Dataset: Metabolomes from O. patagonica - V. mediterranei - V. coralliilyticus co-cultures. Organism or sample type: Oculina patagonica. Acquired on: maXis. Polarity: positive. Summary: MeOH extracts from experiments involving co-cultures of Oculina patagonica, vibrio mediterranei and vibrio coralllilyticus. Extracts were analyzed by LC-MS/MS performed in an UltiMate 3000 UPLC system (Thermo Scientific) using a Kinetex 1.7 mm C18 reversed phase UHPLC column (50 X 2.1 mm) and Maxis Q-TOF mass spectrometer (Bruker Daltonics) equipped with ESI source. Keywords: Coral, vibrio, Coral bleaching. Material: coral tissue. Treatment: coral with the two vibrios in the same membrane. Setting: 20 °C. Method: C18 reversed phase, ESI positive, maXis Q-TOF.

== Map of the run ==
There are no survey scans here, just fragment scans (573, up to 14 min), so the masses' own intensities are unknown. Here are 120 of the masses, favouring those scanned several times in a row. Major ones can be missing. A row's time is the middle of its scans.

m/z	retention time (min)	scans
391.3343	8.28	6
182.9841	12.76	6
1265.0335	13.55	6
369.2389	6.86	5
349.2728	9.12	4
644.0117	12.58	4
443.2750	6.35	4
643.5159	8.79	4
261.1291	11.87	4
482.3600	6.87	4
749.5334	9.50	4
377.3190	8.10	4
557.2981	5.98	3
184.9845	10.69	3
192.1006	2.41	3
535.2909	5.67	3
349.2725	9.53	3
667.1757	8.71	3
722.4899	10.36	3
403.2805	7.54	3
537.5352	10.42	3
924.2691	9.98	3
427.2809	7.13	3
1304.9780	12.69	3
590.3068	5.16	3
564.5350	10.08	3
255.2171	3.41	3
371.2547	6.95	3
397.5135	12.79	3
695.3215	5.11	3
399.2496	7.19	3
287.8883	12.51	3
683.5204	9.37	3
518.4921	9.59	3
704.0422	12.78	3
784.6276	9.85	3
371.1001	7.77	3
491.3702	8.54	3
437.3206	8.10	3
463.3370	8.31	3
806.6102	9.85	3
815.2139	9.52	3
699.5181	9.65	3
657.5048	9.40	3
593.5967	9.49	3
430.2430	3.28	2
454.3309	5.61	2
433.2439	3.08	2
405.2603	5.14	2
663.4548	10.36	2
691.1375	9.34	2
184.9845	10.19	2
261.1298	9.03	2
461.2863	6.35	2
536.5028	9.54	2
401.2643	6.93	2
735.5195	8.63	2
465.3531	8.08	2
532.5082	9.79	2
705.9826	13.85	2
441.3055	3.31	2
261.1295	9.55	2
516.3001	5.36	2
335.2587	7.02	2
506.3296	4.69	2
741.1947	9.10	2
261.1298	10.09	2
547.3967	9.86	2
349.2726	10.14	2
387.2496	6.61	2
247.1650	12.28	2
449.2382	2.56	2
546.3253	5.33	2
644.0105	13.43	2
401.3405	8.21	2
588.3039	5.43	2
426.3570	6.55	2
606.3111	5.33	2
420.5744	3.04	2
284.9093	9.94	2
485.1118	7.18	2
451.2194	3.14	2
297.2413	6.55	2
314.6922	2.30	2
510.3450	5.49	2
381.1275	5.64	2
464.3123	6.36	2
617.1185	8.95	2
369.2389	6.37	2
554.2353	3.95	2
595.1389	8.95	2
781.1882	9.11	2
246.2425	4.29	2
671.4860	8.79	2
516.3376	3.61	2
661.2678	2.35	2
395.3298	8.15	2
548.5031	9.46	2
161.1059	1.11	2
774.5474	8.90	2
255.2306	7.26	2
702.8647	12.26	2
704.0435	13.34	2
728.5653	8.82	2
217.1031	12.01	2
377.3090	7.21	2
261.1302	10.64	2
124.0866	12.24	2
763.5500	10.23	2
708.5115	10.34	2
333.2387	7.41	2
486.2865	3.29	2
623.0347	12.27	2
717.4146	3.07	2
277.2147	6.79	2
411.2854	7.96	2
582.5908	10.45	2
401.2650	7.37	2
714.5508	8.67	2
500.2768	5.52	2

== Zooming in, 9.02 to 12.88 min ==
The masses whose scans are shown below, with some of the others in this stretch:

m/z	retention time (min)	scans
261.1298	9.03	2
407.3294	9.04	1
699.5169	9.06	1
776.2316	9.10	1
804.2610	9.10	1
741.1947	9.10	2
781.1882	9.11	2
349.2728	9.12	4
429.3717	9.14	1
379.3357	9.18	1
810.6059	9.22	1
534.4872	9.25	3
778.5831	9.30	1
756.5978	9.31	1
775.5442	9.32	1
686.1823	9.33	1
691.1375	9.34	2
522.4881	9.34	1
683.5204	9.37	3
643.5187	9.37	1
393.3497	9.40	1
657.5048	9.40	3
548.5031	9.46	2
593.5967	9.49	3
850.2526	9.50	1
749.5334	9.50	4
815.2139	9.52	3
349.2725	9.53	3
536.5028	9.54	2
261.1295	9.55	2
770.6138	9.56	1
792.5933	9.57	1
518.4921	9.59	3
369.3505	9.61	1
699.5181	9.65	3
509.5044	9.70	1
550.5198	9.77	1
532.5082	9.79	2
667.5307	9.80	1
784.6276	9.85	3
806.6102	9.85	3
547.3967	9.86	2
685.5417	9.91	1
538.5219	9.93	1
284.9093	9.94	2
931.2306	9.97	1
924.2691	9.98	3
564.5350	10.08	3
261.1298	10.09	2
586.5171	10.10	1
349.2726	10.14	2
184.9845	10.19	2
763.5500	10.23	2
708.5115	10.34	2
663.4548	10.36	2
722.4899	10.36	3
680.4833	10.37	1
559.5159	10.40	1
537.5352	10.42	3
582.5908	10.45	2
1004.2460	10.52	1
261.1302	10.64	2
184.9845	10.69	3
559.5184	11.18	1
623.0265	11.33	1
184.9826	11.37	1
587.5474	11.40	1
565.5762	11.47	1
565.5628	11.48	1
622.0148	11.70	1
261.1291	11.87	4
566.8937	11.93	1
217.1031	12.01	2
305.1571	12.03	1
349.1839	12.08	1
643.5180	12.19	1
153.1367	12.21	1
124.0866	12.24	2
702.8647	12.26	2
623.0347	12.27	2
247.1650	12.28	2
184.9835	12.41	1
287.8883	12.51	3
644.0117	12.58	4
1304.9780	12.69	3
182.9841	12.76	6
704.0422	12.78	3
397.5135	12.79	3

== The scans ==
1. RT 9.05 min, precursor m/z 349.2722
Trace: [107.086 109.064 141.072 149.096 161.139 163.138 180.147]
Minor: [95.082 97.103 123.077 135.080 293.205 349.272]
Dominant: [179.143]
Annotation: C22H37O3+; most likely C22H36O3 as [M+H]+. No structure assigned. This scan alone may not settle the call.
Peak formulas, by exact mass:
- m/z 349.272 C22H37O3+ (precursor)
- m/z 179.143 C12H19O+
- m/z 149.096 C10H13O+
- m/z 135.080 C9H11O+
Possible structures for C22H36O3 [M+H]+ (probability):
- 0.45 12,15-Epoxy-13,14-dimethyleicosa-10,12,14-trienoic acid, CCCCCc1oc(C=CCCCCCCCCC(=O)O)c(C)c1C
- 0.04 10-(4-octylfuran-3-yl)dec-8-enoic acid, CCCCCCCCc1cocc1CC=CCCCCCCC(=O)O
- 0.51 other

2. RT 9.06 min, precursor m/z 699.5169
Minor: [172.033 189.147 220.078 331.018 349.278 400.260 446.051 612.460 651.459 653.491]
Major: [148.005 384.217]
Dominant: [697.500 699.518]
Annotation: Unassigned.

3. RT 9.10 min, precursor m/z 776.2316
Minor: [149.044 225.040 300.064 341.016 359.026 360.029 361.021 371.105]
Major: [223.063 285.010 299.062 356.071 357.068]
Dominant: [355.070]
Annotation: Reads as siloxane background ion.

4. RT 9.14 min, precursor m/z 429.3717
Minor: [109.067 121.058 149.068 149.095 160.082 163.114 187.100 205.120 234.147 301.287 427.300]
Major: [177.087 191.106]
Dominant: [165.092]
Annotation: The ion is C29H49O2+.

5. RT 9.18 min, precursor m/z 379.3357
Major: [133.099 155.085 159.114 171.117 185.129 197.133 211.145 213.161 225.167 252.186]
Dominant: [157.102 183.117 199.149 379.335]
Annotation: The ion is C28H43+. This scan alone may not settle the call. Some main peaks are unassigned, so the spectrum may be mixed.

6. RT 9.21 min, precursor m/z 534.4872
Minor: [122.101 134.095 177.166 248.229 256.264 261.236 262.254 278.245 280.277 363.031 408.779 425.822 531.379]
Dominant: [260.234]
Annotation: The ion is C34H64NO3+.
Peak formulas, by exact mass:
- m/z 262.254 C18H32N+
- m/z 256.264 C16H34NO+

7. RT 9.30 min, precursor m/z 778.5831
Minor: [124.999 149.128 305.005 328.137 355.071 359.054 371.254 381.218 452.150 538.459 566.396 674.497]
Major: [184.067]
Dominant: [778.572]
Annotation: The ion is C43H81NNaO9+. This ion alone may not settle the call.

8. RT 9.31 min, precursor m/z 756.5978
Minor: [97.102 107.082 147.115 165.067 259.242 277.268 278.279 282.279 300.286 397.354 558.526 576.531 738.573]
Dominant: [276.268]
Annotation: C43H82NO9+; most likely C43H81NO9 as [M+H]+. No structure assigned. Class: Sphingolipids.
Peak formulas, by exact mass:
- m/z 576.531 C37H70NO3+
- m/z 558.526 C37H68NO2+
- m/z 282.279 C18H36NO+
- m/z 276.268 C19H34N+
- m/z 259.242 C19H31+
- m/z 97.102 C7H13+

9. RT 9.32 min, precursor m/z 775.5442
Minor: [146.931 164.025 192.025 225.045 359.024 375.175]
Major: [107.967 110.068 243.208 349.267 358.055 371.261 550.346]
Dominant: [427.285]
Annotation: Tentative composition C47H76NaO7+. This ion alone may not settle the call.

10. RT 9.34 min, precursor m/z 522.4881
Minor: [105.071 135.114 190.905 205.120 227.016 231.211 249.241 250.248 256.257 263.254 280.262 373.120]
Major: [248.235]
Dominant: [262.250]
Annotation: The ion is C33H64NO3+. Some main peaks are unassigned, so the spectrum may be mixed.

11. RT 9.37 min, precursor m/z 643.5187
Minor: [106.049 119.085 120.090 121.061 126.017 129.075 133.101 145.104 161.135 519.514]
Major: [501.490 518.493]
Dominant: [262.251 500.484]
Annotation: Tentative composition C36H72N2O5P+. This scan alone may not settle the call.

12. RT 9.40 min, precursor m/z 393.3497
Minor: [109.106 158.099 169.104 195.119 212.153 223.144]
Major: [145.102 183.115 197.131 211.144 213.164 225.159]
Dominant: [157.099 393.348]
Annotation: Tentative composition C29H45+. This scan alone may not settle the call. Some main peaks are unassigned, so the spectrum may be mixed.

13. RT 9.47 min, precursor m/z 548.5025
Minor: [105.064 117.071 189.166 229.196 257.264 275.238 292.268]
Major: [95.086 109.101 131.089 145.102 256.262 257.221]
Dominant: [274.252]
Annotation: Tentative composition C35H66NO3+.
Peak formulas, by exact mass:
- m/z 275.238 C19H31O+
- m/z 274.252 C19H32N+
- m/z 256.262 C16H34NO+
- m/z 229.196 C17H25+
- m/z 145.102 C11H13+
- m/z 109.101 C8H13+
- m/z 95.086 C7H11+

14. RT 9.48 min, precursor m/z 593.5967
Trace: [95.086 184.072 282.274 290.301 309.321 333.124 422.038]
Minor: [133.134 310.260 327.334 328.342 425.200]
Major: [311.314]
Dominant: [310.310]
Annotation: C38H77N2O2+; most likely C38H76N2O2 as [M+H]+. No structure assigned. This scan alone may not settle the call.
Peak formulas, by exact mass:
- m/z 310.310 C20H40NO+
- m/z 133.134 C6H17N2O+
- m/z 95.086 C7H11+
Possible structures for C38H76N2O2 [M+H]+ (probability):
- 0.31 CCCCCCCCCCCCCCCCCC(=O)NCCNC(=O)CCCCCCCCCCCCCCCCC
- 0.09 CC(C)CCCCCCCCCCCCCCC(=O)NCCNC(=O)CCCCCCCCCCCCCCC(C)C
- 0.60 other

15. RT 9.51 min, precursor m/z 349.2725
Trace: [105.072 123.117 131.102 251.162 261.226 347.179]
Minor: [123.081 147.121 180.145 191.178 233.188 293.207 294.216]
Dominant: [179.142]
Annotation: C22H37O3+; most likely C22H36O3 as [M+H]+. No structure assigned.
Peak formulas, by exact mass:
- m/z 191.178 C14H23+
- m/z 179.142 C12H19O+
- m/z 123.081 C8H11O+
Possible structures for C22H36O3 [M+H]+ (probability):
- 0.15 CCCC=Cc1oc(CCCCCCCCCCC(=O)O)c(C)c1C
- 0.13 12,15-Epoxy-13,14-dimethyleicosa-10,12,14-trienoic acid, CCCCCc1oc(C=CCCCCCCCCC(=O)O)c(C)c1C
- 0.72 other

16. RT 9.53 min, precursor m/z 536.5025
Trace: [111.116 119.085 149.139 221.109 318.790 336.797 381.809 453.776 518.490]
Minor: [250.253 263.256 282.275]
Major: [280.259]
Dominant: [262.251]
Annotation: Probably Cer 34:2;O2, C34H65NO3, as [M+H]+. This scan alone may not settle the call.
Peak formulas, by exact mass:
- m/z 518.490 C34H64NO2+ (H2O lost)
- m/z 262.251 C18H32N+
- m/z 250.253 C17H32N+
- m/z 111.116 C8H15+

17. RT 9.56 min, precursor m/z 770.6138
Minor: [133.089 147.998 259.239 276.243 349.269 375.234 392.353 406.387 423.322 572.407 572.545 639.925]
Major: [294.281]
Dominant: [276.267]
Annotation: Tentative composition C44H84NO9+.
Peak formulas, by exact mass:
- m/z 572.545 C38H70NO2+
- m/z 392.353 C25H46NO2+
- m/z 375.234 C26H31O2+
- m/z 294.281 C19H36NO+
- m/z 276.267 C19H34N+

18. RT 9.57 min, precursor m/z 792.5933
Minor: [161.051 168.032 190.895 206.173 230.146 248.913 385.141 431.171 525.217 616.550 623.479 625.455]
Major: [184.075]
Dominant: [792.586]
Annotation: ether phosphatidylcholine; PC O-38:6; C46H82NO7P; [M+H]+.
Peak formulas, by exact mass:
- m/z 792.586 C46H83NO7P+ (precursor)
- m/z 625.455 C36H66O6P+
- m/z 623.479 C37H68O5P+

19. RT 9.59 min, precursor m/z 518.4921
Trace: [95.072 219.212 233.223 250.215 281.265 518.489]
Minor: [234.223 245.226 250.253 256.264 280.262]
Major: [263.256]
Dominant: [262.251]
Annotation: C34H64NO2+; most likely C34H65NO3 as [M+H-H2O]+. No structure assigned.
Peak formulas, by exact mass:
- m/z 518.489 C34H64NO2+ (precursor)
- m/z 280.262 C18H34NO+
- m/z 262.251 C18H32N+
- m/z 256.264 C16H34NO+
- m/z 250.253 C17H32N+
- m/z 245.226 C18H29+
- m/z 234.223 C16H28N+

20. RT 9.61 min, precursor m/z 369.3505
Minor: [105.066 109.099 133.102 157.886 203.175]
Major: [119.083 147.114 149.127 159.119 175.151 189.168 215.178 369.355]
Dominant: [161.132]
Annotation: The ion is C27H45+. Some main peaks are unassigned, so the spectrum may be mixed.

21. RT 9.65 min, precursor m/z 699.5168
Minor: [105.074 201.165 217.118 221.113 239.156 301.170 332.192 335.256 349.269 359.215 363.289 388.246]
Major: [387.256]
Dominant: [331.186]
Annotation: Unassigned.

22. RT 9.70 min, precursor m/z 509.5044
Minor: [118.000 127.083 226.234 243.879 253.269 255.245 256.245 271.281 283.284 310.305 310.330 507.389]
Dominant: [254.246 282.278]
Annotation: The ion is C32H65N2O2+. This scan alone may not settle the call.

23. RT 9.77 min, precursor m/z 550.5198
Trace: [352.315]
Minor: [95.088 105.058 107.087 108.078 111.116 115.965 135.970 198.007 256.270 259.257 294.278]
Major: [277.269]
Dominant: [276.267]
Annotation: Probably Cer 35:2;O2, C35H67NO3, as [M+H]+.
Peak formulas, by exact mass:
- m/z 294.278 C19H36NO+
- m/z 276.267 C19H34N+
- m/z 111.116 C8H15+

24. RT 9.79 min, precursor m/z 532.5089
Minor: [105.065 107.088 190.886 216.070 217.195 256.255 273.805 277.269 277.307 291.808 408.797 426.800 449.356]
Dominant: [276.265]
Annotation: Appears at about the same time as scan 23, and the two masses fit one molecule, C35H67NO3, as [M+H]+ there and [M+H-H2O]+ here. The ion is then C35H66NO2+.

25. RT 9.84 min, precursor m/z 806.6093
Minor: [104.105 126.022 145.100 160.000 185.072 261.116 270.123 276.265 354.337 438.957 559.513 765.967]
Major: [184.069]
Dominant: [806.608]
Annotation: Tentative composition C45H85NNaO9+. This ion alone may not settle the call.

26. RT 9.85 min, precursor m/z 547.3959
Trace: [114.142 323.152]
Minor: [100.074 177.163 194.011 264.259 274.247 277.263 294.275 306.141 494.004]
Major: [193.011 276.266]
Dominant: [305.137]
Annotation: The ion is C33H55O6+. This scan alone may not settle the call. Some main peaks are unassigned, so the spectrum may be mixed.

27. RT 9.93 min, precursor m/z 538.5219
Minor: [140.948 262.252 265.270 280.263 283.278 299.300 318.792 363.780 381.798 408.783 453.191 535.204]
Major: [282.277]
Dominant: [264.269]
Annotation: Fragments are those of a ceramide. Mass fits Cer 18:1;O2/16:0, C34H67NO3, as [M+H]+.
Peak formulas, by exact mass:
- m/z 282.277 C18H36NO+
- m/z 280.263 C18H34NO+
- m/z 264.269 C18H34N+
- m/z 262.252 C18H32N+

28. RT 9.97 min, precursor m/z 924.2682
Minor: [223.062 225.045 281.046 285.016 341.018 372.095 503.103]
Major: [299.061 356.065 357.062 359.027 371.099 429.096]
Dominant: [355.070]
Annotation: Reads as siloxane background ion.

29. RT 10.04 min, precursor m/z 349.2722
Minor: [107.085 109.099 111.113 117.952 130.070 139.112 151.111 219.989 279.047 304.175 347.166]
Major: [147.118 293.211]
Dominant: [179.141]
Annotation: The ion is C22H37O3+. This scan alone may not settle the call. Some main peaks are unassigned, so the spectrum may be mixed.

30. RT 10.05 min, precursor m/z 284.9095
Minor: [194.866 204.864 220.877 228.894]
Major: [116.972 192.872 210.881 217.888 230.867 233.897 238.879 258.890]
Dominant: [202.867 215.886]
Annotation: Reads as inorganic or metal-containing ion.

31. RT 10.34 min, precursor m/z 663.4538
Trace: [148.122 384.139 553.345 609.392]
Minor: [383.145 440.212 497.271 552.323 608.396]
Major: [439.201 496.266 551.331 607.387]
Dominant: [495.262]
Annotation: The ion is C42H64O4P+. Class: Organic phosphoric acids and derivatives.
Peak formulas, by exact mass:
- m/z 607.387 C38H56O4P+ (C4H8 lost)
- m/z 553.345 C34H50O4P+
- m/z 551.331 C34H48O4P+
- m/z 495.262 C30H40O4P+
- m/z 439.201 C26H32O4P+

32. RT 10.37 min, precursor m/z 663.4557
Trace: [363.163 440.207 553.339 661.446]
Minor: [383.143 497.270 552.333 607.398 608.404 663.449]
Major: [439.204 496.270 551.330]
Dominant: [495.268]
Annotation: Level 2: Tris(2,4-di-tert-butylphenyl)phosphate | C42H63O4P | [M+H]+ | CC(C)(C)c1ccc(OP(=O)(Oc2ccc(C(C)(C)C)cc2C(C)(C)C)Oc2ccc(C(C)(C)C)cc2C(C)(C)C)c(C(C)(C)C)c1.
Peak formulas, by exact mass:
- m/z 551.330 C34H48O4P+
- m/z 495.268 C30H40O4P+
- m/z 439.204 C26H32O4P+
- m/z 383.143 C22H24O4P+

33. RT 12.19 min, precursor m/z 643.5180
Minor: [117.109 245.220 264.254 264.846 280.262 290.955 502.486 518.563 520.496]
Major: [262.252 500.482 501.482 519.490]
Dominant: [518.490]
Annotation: Tentative composition C36H72N2O5P+.
Peak formulas, by exact mass:
- m/z 518.490 C34H64NO2+
- m/z 500.482 C34H62NO+
- m/z 280.262 C18H34NO+
- m/z 262.252 C18H32N+

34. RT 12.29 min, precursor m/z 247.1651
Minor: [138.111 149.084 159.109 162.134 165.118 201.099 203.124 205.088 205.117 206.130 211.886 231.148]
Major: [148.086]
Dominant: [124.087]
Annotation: Tentative composition C11H23N2O4+. Some main peaks are unassigned, so the spectrum may be mixed.

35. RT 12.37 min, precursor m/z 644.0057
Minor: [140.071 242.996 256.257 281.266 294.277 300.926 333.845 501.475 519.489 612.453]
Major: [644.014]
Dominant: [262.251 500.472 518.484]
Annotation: Not annotated.

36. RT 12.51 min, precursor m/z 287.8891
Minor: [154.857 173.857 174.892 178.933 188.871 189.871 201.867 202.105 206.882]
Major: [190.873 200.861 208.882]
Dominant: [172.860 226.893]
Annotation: Tentative composition C4H5Cl2KNO5S+. This scan alone may not settle the call.

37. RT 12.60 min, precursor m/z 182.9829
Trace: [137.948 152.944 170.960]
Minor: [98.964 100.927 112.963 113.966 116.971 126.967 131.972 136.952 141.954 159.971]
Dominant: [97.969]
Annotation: Reads as inorganic or metal-containing ion.

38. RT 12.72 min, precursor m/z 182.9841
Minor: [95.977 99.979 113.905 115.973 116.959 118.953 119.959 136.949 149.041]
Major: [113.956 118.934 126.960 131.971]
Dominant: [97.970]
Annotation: Reads as inorganic or metal-containing ion. This scan alone may not settle the call.

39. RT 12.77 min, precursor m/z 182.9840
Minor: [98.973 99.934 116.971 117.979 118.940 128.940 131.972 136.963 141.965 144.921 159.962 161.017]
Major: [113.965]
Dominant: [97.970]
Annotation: Reads as inorganic or metal-containing ion. This scan alone may not settle the call.

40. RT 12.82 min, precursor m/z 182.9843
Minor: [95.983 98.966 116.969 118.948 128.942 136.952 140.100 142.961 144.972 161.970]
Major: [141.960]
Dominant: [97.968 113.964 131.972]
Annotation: Reads as inorganic or metal-containing ion.

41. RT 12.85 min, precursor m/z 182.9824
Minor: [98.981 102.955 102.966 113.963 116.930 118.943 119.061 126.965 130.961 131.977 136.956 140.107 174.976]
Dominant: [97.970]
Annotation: Reads as inorganic or metal-containing ion. This scan alone may not settle the call.

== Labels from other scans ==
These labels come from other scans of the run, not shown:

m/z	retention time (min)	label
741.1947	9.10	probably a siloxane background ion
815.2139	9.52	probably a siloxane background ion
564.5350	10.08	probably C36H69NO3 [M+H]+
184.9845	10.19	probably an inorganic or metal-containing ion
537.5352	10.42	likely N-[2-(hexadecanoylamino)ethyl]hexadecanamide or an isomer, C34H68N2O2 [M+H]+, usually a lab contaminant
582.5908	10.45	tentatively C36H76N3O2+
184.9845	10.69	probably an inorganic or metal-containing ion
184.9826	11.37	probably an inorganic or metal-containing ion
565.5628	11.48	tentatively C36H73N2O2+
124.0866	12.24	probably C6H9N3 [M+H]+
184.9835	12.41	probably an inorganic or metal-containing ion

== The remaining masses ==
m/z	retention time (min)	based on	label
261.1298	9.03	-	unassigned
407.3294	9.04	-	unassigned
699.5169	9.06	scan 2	unassigned
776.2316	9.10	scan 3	probably a siloxane background ion
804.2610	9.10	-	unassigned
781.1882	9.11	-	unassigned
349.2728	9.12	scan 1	probably C22H36O3 [M+H]+
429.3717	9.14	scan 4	probably C29H49O2+
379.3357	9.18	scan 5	probably C28H43+ (the spectrum may be mixed)
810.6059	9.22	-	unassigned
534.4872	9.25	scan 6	C34H64NO3+
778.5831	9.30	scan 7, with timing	probably [M+Na]+ of the molecule that gives 756.5978 (C43H81NO9)
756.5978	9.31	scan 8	probably C43H81NO9 [M+H]+
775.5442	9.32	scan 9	tentatively C47H76NaO7+
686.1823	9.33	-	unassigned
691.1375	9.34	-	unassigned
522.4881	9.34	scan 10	probably C33H64NO3+ (the spectrum may be mixed)
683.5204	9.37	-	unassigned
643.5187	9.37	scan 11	tentatively C36H72N2O5P+
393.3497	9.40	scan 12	tentatively C29H45+ (the spectrum may be mixed)
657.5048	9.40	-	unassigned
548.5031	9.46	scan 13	tentatively C35H66NO3+
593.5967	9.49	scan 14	probably C38H76N2O2 [M+H]+
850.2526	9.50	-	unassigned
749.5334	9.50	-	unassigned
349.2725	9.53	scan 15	probably C22H36O3 [M+H]+
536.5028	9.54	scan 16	likely Cer 34:2;O2, C34H65NO3 [M+H]+
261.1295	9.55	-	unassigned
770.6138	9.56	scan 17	tentatively C44H84NO9+
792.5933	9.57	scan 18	PC O-38:6, C46H82NO7P [M+H]+
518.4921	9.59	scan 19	probably C34H65NO3 [M+H-H2O]+
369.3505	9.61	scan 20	probably C27H45+ (the spectrum may be mixed)
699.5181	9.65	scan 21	unassigned
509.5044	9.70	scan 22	probably C32H65N2O2+
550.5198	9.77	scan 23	likely Cer 35:2;O2, C35H67NO3 [M+H]+
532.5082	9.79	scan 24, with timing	probably [M+H-H2O]+ of the molecule that gives 550.5198 (likely Cer 35:2;O2)
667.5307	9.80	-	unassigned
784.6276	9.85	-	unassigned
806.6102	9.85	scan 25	tentatively C45H85NNaO9+
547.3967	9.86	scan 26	probably C33H55O6+ (the spectrum may be mixed)
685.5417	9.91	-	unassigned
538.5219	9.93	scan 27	Cer 18:1;O2/16:0, C34H67NO3 [M+H]+
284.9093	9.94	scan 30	probably an inorganic or metal-containing ion
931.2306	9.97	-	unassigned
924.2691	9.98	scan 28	probably a siloxane background ion
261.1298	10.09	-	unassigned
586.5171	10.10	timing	probably [M+Na]+ of the molecule that gives 564.5350 (C36H69NO3)
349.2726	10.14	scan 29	probably C22H37O3+ (the spectrum may be mixed)
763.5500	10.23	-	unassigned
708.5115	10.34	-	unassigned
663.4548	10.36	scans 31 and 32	putatively Tris(2,4-di-tert-butylphenyl)phosphate, C42H63O4P [M+H]+, usually a lab contaminant
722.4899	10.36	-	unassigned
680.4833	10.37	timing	probably [M+NH4]+ of the molecule that gives 663.4548 (putatively Tris(2,4-di-tert-butylphenyl)phosphate), usually a lab contaminant
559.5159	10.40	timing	probably [M+Na]+ of the molecule that gives 537.5352 (likely N-[2-(hexadecanoylamino)ethyl]hexadecanamide or an isomer), usually a lab contaminant
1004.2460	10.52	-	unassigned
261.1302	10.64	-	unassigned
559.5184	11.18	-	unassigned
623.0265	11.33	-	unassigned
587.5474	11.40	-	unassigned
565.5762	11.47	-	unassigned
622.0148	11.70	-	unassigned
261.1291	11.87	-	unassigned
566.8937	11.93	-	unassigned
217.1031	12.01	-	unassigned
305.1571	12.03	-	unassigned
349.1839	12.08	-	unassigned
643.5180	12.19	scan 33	tentatively C36H72N2O5P+
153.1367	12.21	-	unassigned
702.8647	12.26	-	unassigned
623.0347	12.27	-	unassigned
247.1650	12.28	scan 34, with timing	tentatively C11H23N2O4+ (the spectrum may be mixed), though it may just be [2M+H]+ of the molecule that gives 124.0866 (C6H9N3)
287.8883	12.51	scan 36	tentatively C4H5Cl2KNO5S+
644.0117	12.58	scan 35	unassigned
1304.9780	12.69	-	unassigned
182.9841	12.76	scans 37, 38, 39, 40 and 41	probably an inorganic or metal-containing ion
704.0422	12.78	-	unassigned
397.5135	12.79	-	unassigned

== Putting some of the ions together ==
- At 9.31 min, 2 masses probably come from one molecule, C43H81NO9: 756.5978 [M+H]+ and 778.5831 [M+Na]+.
- At 9.77 min, 2 masses probably come from one molecule, likely Cer 35:2;O2 (C35H67NO3): 550.5198 [M+H]+ and 532.5082 [M+H-H2O]+.
- At 10.08 min, 2 masses probably come from one molecule, C36H69NO3: 564.5350 [M+H]+ and 586.5171 [M+Na]+.
- At 10.36 min, 2 masses probably come from one molecule, putatively Tris(2,4-di-tert-butylphenyl)phosphate (C42H63O4P), usually a lab contaminant: 663.4548 [M+H]+ and 680.4833 [M+NH4]+.
- At 10.42 min, 2 masses probably come from one molecule, likely N-[2-(hexadecanoylamino)ethyl]hexadecanamide or an isomer (C34H68N2O2), usually a lab contaminant: 537.5352 [M+H]+ and 559.5159 [M+Na]+.